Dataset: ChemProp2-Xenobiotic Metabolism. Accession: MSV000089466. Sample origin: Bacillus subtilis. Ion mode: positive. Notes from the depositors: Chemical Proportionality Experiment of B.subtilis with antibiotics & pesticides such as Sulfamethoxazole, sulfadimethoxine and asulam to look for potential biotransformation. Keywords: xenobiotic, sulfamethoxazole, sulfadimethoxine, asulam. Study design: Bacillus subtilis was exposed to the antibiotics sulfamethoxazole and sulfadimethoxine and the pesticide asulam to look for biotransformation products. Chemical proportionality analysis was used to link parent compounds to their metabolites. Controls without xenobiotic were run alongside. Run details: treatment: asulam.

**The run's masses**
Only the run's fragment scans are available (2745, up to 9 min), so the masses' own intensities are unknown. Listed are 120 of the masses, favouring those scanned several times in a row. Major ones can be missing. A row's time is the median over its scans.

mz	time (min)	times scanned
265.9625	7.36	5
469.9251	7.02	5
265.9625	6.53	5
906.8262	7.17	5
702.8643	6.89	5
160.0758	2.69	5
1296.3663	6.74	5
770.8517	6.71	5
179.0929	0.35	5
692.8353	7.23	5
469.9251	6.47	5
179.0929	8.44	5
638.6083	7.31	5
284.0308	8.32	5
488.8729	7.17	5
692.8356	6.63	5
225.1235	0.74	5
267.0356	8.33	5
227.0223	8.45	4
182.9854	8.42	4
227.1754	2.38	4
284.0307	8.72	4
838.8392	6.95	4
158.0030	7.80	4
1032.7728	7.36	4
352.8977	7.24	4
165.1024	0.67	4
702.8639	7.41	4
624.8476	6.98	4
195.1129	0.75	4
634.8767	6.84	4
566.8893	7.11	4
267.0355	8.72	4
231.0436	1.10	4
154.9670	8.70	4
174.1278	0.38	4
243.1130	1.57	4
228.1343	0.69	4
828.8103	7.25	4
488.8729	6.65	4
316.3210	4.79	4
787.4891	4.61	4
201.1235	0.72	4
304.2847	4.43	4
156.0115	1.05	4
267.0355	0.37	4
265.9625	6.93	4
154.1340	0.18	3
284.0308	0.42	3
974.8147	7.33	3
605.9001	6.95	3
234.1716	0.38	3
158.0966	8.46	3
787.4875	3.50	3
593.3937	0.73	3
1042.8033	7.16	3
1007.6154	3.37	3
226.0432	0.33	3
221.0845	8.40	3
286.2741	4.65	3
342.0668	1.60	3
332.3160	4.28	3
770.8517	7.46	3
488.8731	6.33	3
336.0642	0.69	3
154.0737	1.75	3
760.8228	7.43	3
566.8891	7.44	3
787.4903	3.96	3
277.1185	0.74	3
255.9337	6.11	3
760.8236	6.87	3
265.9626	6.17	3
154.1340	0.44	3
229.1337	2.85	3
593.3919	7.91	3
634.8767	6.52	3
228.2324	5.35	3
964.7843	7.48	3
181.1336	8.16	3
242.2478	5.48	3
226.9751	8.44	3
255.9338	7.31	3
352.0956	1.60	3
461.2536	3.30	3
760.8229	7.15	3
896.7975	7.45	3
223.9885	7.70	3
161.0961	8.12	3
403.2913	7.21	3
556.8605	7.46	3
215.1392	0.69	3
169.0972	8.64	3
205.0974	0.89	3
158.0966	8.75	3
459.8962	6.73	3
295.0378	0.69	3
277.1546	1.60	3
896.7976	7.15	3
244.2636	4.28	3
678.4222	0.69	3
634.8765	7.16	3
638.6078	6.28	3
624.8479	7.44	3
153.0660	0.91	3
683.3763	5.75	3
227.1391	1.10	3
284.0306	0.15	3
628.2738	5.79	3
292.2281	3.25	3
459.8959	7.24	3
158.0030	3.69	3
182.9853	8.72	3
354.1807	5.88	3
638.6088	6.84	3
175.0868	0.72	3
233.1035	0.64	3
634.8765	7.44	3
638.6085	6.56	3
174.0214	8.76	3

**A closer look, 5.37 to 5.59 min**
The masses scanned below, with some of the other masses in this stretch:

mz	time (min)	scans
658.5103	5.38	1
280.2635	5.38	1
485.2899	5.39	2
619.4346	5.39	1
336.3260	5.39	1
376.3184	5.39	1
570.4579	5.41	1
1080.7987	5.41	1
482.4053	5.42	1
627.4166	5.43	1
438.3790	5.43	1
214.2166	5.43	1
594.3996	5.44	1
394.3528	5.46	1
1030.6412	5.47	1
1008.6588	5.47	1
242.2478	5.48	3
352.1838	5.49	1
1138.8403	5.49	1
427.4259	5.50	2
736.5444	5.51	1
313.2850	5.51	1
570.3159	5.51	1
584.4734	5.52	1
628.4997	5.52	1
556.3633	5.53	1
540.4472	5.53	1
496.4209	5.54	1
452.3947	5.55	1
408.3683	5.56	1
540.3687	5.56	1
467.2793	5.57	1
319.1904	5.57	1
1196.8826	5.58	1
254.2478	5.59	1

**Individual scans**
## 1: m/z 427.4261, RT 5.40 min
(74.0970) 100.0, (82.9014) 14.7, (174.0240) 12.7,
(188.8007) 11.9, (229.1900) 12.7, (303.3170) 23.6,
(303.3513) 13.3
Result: Formula candidates: C26H55N2O2+ 0.19. Fragments with one fitting formula: 74.0970 C4H12N+.

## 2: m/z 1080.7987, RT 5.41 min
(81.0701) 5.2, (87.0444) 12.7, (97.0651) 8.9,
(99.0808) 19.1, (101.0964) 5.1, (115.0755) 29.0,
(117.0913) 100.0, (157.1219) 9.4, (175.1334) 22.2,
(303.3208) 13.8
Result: [M+NH4]+ of C54H110O19; best candidate, uncertain: CC(O)COC(C)COC(C)COC(C)COC(C)COC(C)COC(C)COC(C)COC(C)COC(C)COC(C)COC(C)COC(C)COC(C)COC(C)COC(C)COC(C)COC(C)CO. Confidence 0.63. Likely class: Organooxygen compounds.
Candidates for C54H110O19 [M+NH4]+, with the chance of each:
0.63 CC(O)COC(C)COC(C)COC(C)COC(C)COC(C)COC(C)COC(C)COC(C)COC(C)COC(C)COC(C)COC(C)COC(C)COC(C)COC(C)COC(C)COC(C)CO
0.37 not listed
Peak formulas, by exact mass:
81.0701 C6H9+
87.0444 C4H7O2+
97.0651 C6H9O+
99.0808 C6H11O+
101.0964 C6H13O+
115.0755 C6H11O2+
117.0913 C6H13O2+
157.1219 C9H17O2+
175.1334 C9H19O3+

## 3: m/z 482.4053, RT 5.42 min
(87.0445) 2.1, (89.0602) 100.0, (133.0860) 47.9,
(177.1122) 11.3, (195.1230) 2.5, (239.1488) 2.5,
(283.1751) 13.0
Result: Ion C25H56NO7+, likely [M+NH4]+ of C25H52O7; structure open. Confidence 0.89. Likely class: Organooxygen compounds.
Candidates for C25H52O7 [M+NH4]+, with the chance of each:
0.27 CCCCCCCCCCCCCOCCOCCOCCOCCOCCOCCO
0.08 CCCCCCCCCCCC(C)OCCOCCOCCOCCOCCOCCO (in silico)
0.65 not listed
Peak formulas, by exact mass:
283.1751 C12H27O7+

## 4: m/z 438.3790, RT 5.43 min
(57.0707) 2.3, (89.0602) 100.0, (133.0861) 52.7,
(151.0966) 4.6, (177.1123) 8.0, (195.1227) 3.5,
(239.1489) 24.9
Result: Ion C23H52NO6+, likely [M+NH4]+ of C23H48O6; structure open. Confidence 0.89. Likely class: Organooxygen compounds.
Candidates for C23H48O6 [M+NH4]+, with the chance of each:
0.20 2-[2-[2-[2-(2-tridecoxyethoxy)ethoxy]ethoxy]ethoxy]ethanol, CCCCCCCCCCCCCOCCOCCOCCOCCOCCO
0.11 CCCCCCCCCCCC(C)OCCOCCOCCOCCOCCO (in silico)
0.69 not listed
Peak formulas, by exact mass:
151.0966 C6H15O4+
239.1489 C10H23O6+

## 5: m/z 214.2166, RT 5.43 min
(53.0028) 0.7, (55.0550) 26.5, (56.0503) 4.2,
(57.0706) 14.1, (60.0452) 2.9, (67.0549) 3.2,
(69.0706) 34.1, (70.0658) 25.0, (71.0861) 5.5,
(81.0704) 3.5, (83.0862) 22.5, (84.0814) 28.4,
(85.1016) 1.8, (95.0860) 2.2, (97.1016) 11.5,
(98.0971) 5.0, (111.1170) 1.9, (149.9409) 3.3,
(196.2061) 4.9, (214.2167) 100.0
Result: Ion C13H28NO+, likely [M+H]+ of C13H27NO; structure open. Confidence 0.79.
Peak formulas, by exact mass:
55.0550 C4H7+
56.0503 C3H6N+
57.0706 C4H9+
60.0452 C2H6NO+
67.0549 C5H7+
69.0706 C5H9+
70.0658 C4H8N+
71.0861 C5H11+
81.0704 C6H9+
83.0862 C6H11+
84.0814 C5H10N+
85.1016 C6H13+
95.0860 C7H11+
97.1016 C7H13+
98.0971 C6H12N+
111.1170 C8H15+
196.2061 C13H26N+
214.2167 C13H28NO+ precursor

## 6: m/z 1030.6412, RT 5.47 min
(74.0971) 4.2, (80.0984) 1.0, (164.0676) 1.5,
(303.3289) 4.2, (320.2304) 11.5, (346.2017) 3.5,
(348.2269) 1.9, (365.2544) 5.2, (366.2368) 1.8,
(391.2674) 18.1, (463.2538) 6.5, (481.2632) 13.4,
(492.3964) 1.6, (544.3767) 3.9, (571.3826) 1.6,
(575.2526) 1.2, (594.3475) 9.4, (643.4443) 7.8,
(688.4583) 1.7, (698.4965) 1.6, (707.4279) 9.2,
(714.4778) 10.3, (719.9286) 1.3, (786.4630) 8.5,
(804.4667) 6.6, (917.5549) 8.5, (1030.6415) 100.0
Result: Ion C51H89N7NaO13+, likely [M+Na]+ of C51H89N7O13; structure open. Confidence 0.98.
Candidates for C51H89N7O13 [M+Na]+, with the chance of each:
0.17 Surfactin A, CC(C)CCCCCCCC1CC(=O)NC(CCC(=O)O)C(=O)NC(CC(C)C)C(=O)NC(CC(C)C)C(=O)NC(C(C)C)C(=O)NC(CC(=O)O)C(=O)NC(CC(C)C)C(=O)NC(CC(C)C)C(=O)O1
0.08 CCC(C)C1NC(=O)C(CC(C)C)NC(=O)C(CC(=O)O)NC(=O)C(C(C)C)NC(=O)C(CC(C)C)NC(=O)C(CC(C)C)NC(=O)C(CCC(=O)O)NC(=O)CC(CCCCCCCC(C)C)OC1=O
0.08 CCC(C)CCCCCCC1CC(=O)NC(CCC(=O)O)C(=O)NC(CC(C)C)C(=O)NC(CC(C)C)C(=O)NC(C(C)C)C(=O)NC(CC(=O)O)C(=O)NC(CC(C)C)C(=O)NC(CC(C)C)C(=O)O1
0.06 CCC(C)CCCCCCC1CC(=O)NC(CCC(=O)O)C(=O)NC(CC(C)C)C(=O)NC(CC(C)C)C(=O)NC(C(C)C)C(=O)NC(CC(=O)O)C(=O)NC(CC(C)C)C(=O)NC(C(C)CC)C(=O)O1
0.03 Gageostatin C, CCC(C)CC(C)CCCC=CC(=O)NC(CCC(=O)O)C(=O)NC(CC(C)C)C(=O)NC(CC(C)C)C(=O)NC(C(=O)NC(CC(=O)O)C(=O)NC(CC(C)C)C(=O)NC(CC(C)C)C(=O)O)C(C)C
0.58 not listed
Peak formulas, by exact mass:
74.0971 C4H12N+
348.2269 C17H31N3NaO3+
366.2368 C17H33N3NaO4+
391.2674 C16H35N6O5+
492.3964 C32H50N3O+
804.4667 C42H66N3O12+
1030.6415 C51H89N7NaO13+ precursor

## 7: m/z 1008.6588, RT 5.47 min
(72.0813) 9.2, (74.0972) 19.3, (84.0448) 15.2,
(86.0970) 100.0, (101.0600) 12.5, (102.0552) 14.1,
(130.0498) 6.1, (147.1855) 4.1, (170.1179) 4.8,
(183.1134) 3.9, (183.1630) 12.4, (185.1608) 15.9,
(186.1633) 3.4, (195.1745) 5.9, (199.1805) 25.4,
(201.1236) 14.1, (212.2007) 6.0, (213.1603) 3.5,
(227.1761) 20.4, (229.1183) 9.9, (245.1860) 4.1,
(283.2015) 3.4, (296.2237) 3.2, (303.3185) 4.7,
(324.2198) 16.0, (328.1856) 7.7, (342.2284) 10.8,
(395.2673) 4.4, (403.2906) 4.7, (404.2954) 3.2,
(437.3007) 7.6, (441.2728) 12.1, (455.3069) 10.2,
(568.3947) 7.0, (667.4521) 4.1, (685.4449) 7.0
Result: Appears at about the same time as scan 6, and together they fit one molecule, C51H89N7O13, as [M+Na]+ there and [M+H]+ here. So this ion is probably C51H90N7O13+.
Peak formulas, by exact mass:
72.0813 C4H10N+
74.0972 C4H12N+
84.0448 C4H6NO+
86.0970 C5H12N+
101.0600 C5H9O2+
102.0552 C4H8NO2+
130.0498 C5H8NO3+
170.1179 C9H16NO2+
195.1745 C13H23O+
199.1805 C11H23N2O+
201.1236 C9H17N2O3+
212.2007 C13H26NO+
227.1761 C12H23N2O2+
229.1183 C10H17N2O4+
245.1860 C12H25N2O3+
324.2198 C21H28N2O+•
455.3069 C31H39N2O+
685.4449 C39H61N2O8+

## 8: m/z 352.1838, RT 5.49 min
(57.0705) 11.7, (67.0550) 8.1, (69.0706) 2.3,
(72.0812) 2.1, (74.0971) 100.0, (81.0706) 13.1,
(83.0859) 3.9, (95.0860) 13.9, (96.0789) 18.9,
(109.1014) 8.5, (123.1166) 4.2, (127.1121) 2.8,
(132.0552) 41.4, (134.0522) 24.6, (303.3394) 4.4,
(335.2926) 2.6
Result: Fragments with one fitting formula: 109.1014 C8H13+, 95.0860 C7H11+.

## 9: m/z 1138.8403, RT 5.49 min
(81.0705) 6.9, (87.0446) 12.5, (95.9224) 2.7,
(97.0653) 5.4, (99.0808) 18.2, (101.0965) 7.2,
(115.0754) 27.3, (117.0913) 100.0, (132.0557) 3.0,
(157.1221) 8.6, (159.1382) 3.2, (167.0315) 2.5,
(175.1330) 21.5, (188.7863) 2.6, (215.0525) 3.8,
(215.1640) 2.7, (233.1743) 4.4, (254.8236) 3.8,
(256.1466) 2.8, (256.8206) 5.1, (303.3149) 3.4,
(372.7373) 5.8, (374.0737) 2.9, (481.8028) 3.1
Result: [M+NH4]+ of C57H116O20; best candidate, uncertain: CC(O)COC(C)COC(C)COC(C)COC(C)COC(C)COC(C)COC(C)COC(C)COC(C)COC(C)COC(C)COC(C)COC(C)COC(C)COC(C)COC(C)COC(C)COC(C)CO. Confidence 0.60.
Candidates for C57H116O20 [M+NH4]+, with the chance of each:
0.60 CC(O)COC(C)COC(C)COC(C)COC(C)COC(C)COC(C)COC(C)COC(C)COC(C)COC(C)COC(C)COC(C)COC(C)COC(C)COC(C)COC(C)COC(C)COC(C)CO
0.40 not listed
Peak formulas, by exact mass:
81.0705 C6H9+
87.0446 C4H7O2+
97.0653 C6H9O+
99.0808 C6H11O+
101.0965 C6H13O+
115.0754 C6H11O2+
117.0913 C6H13O2+
157.1221 C9H17O2+
175.1330 C9H19O3+
233.1743 C12H25O4+

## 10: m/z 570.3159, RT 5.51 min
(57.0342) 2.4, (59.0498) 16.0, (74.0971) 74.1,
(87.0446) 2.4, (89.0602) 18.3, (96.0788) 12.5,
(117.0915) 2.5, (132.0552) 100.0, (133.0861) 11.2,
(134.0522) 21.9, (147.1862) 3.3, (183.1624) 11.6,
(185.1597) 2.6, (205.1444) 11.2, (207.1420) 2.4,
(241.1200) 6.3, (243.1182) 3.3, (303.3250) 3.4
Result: Fragments with one fitting formula: 133.0861 C6H13O3+, 89.0602 C4H9O2+. Often a marker: 89.0602 (polyethylene glycol unit); isomers are possible.

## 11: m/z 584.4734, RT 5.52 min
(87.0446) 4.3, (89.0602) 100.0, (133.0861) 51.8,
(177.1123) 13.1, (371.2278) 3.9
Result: Tentatively CCCCCCCCCCCCCCOCCOCCOCCOCCOCCOCCOCCOCCO or a related isomer (C30H62O9, [M+NH4]+). Confidence 0.60. Likely class: Organooxygen compounds.
Peak formulas, by exact mass:
87.0446 C4H7O2+
89.0602 C4H9O2+
133.0861 C6H13O3+
177.1123 C8H17O4+

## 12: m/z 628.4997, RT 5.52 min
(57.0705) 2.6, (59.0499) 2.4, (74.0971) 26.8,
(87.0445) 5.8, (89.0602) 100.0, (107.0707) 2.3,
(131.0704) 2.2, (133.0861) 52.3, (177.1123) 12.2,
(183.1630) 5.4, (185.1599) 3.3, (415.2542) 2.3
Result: Ion formula probably C32H70NO10+. Confidence 0.88. Likely class: Organooxygen compounds.
Peak formulas, by exact mass:
87.0445 C4H7O2+
89.0602 C4H9O2+
133.0861 C6H13O3+
177.1123 C8H17O4+

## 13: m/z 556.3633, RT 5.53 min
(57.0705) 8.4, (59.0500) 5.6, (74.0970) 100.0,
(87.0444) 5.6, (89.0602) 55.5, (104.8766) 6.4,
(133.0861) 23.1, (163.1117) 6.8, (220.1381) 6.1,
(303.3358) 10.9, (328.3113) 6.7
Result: Fragments with one fitting formula: 163.1117 C11H15O+, 133.0861 C6H13O3+, 89.0602 C4H9O2+, 87.0444 C4H7O2+. Often a marker: 133.0861 (polyethylene glycol unit), 89.0602 (polyethylene glycol unit); isomers are possible.

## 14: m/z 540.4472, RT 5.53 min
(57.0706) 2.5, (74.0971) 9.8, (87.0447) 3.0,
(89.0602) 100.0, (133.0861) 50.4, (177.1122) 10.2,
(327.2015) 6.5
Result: Tentatively CCCCCCCCCCCCCCOCCOCCOCCOCCOCCOCCOCCO or a related isomer (C28H58O8, [M+NH4]+). Confidence 0.60. Likely class: Organooxygen compounds.
Peak formulas, by exact mass:
327.2015 C14H31O8+

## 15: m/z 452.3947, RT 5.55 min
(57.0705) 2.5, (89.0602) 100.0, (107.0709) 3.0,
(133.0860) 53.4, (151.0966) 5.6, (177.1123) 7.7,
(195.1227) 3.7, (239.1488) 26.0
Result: Likely CCCCCCCCCCCCCCOCCOCCOCCOCCOCCO or a close isomer (C24H50O6, [M+NH4]+). Confidence 0.75.
Peak formulas, by exact mass:
151.0966 C6H15O4+
239.1488 C10H23O6+

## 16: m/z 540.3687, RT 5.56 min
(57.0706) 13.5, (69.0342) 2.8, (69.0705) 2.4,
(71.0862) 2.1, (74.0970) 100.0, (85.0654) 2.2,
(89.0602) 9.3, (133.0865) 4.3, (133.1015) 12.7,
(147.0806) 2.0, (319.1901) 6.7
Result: Ion formula probably C33H50NO5+. This spectrum alone may not be enough to confirm it. Confidence 0.69.
Candidates for C33H49NO5 [M+H]+, with the chance of each:
0.14 Phe-DCA, CC(CCC(=O)NC(Cc1ccccc1)C(=O)O)C1CCC2C3CCC4CC(O)CCC4(C)C3CC(O)C12C
0.86 not listed
Peak formulas, by exact mass:
57.0706 C4H9+
74.0970 C4H12N+
133.1015 C10H13+
319.1901 C19H27O4+

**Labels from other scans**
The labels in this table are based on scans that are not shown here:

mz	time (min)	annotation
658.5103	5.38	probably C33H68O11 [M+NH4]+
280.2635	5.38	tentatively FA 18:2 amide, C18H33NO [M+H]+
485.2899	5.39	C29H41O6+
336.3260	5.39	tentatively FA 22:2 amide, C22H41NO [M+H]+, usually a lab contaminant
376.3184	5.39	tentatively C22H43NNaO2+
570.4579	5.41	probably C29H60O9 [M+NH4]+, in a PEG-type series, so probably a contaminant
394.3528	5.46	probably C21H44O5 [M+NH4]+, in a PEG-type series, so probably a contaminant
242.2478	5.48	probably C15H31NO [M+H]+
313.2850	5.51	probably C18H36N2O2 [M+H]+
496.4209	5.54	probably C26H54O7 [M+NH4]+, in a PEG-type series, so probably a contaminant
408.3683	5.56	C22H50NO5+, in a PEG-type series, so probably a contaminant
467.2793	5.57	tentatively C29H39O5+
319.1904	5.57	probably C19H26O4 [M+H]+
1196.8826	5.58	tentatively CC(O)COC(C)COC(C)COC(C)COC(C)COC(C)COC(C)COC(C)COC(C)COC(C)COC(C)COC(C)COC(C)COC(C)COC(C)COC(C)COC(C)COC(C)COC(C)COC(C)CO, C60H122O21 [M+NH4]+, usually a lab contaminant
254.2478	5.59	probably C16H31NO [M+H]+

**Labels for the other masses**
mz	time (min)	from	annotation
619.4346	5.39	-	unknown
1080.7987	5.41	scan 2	tentatively CC(O)COC(C)COC(C)COC(C)COC(C)COC(C)COC(C)COC(C)COC(C)COC(C)COC(C)COC(C)COC(C)COC(C)COC(C)COC(C)COC(C)COC(C)CO, C54H110O19 [M+NH4]+, usually a lab contaminant
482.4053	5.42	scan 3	probably C25H52O7 [M+NH4]+, in a PEG-type series, so probably a contaminant
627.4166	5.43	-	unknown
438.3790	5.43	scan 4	probably C23H48O6 [M+NH4]+, in a PEG-type series, so probably a contaminant
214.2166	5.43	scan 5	probably C13H27NO [M+H]+
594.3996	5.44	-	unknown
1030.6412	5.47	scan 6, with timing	probably [M+Na]+ of the molecule that gives 1008.6588 (C51H89N7O13)
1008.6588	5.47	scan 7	probably C51H89N7O13 [M+H]+
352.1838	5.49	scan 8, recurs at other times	unknown (perhaps background, or a peak's tail)
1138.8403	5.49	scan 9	tentatively CC(O)COC(C)COC(C)COC(C)COC(C)COC(C)COC(C)COC(C)COC(C)COC(C)COC(C)COC(C)COC(C)COC(C)COC(C)COC(C)COC(C)COC(C)COC(C)CO, C57H116O20 [M+NH4]+, usually a lab contaminant
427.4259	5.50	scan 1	unknown
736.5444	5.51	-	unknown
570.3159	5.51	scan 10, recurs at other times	unknown (perhaps background, or a peak's tail)
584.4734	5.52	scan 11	tentatively CCCCCCCCCCCCCCOCCOCCOCCOCCOCCOCCOCCOCCO or an isomer, C30H62O9 [M+NH4]+, usually a lab contaminant
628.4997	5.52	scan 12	tentatively C32H70NO10+, in a PEG-type series, so probably a contaminant
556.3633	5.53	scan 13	unknown
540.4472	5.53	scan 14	tentatively CCCCCCCCCCCCCCOCCOCCOCCOCCOCCOCCOCCO or an isomer, C28H58O8 [M+NH4]+, usually a lab contaminant
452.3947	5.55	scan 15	likely CCCCCCCCCCCCCCOCCOCCOCCOCCOCCO or an isomer, C24H50O6 [M+NH4]+, usually a lab contaminant
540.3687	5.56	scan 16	tentatively C33H50NO5+

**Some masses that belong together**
- At 5.47 min, 2 masses probably come from one molecule, C51H89N7O13: 1008.6588 [M+H]+ and 1030.6412 [M+Na]+.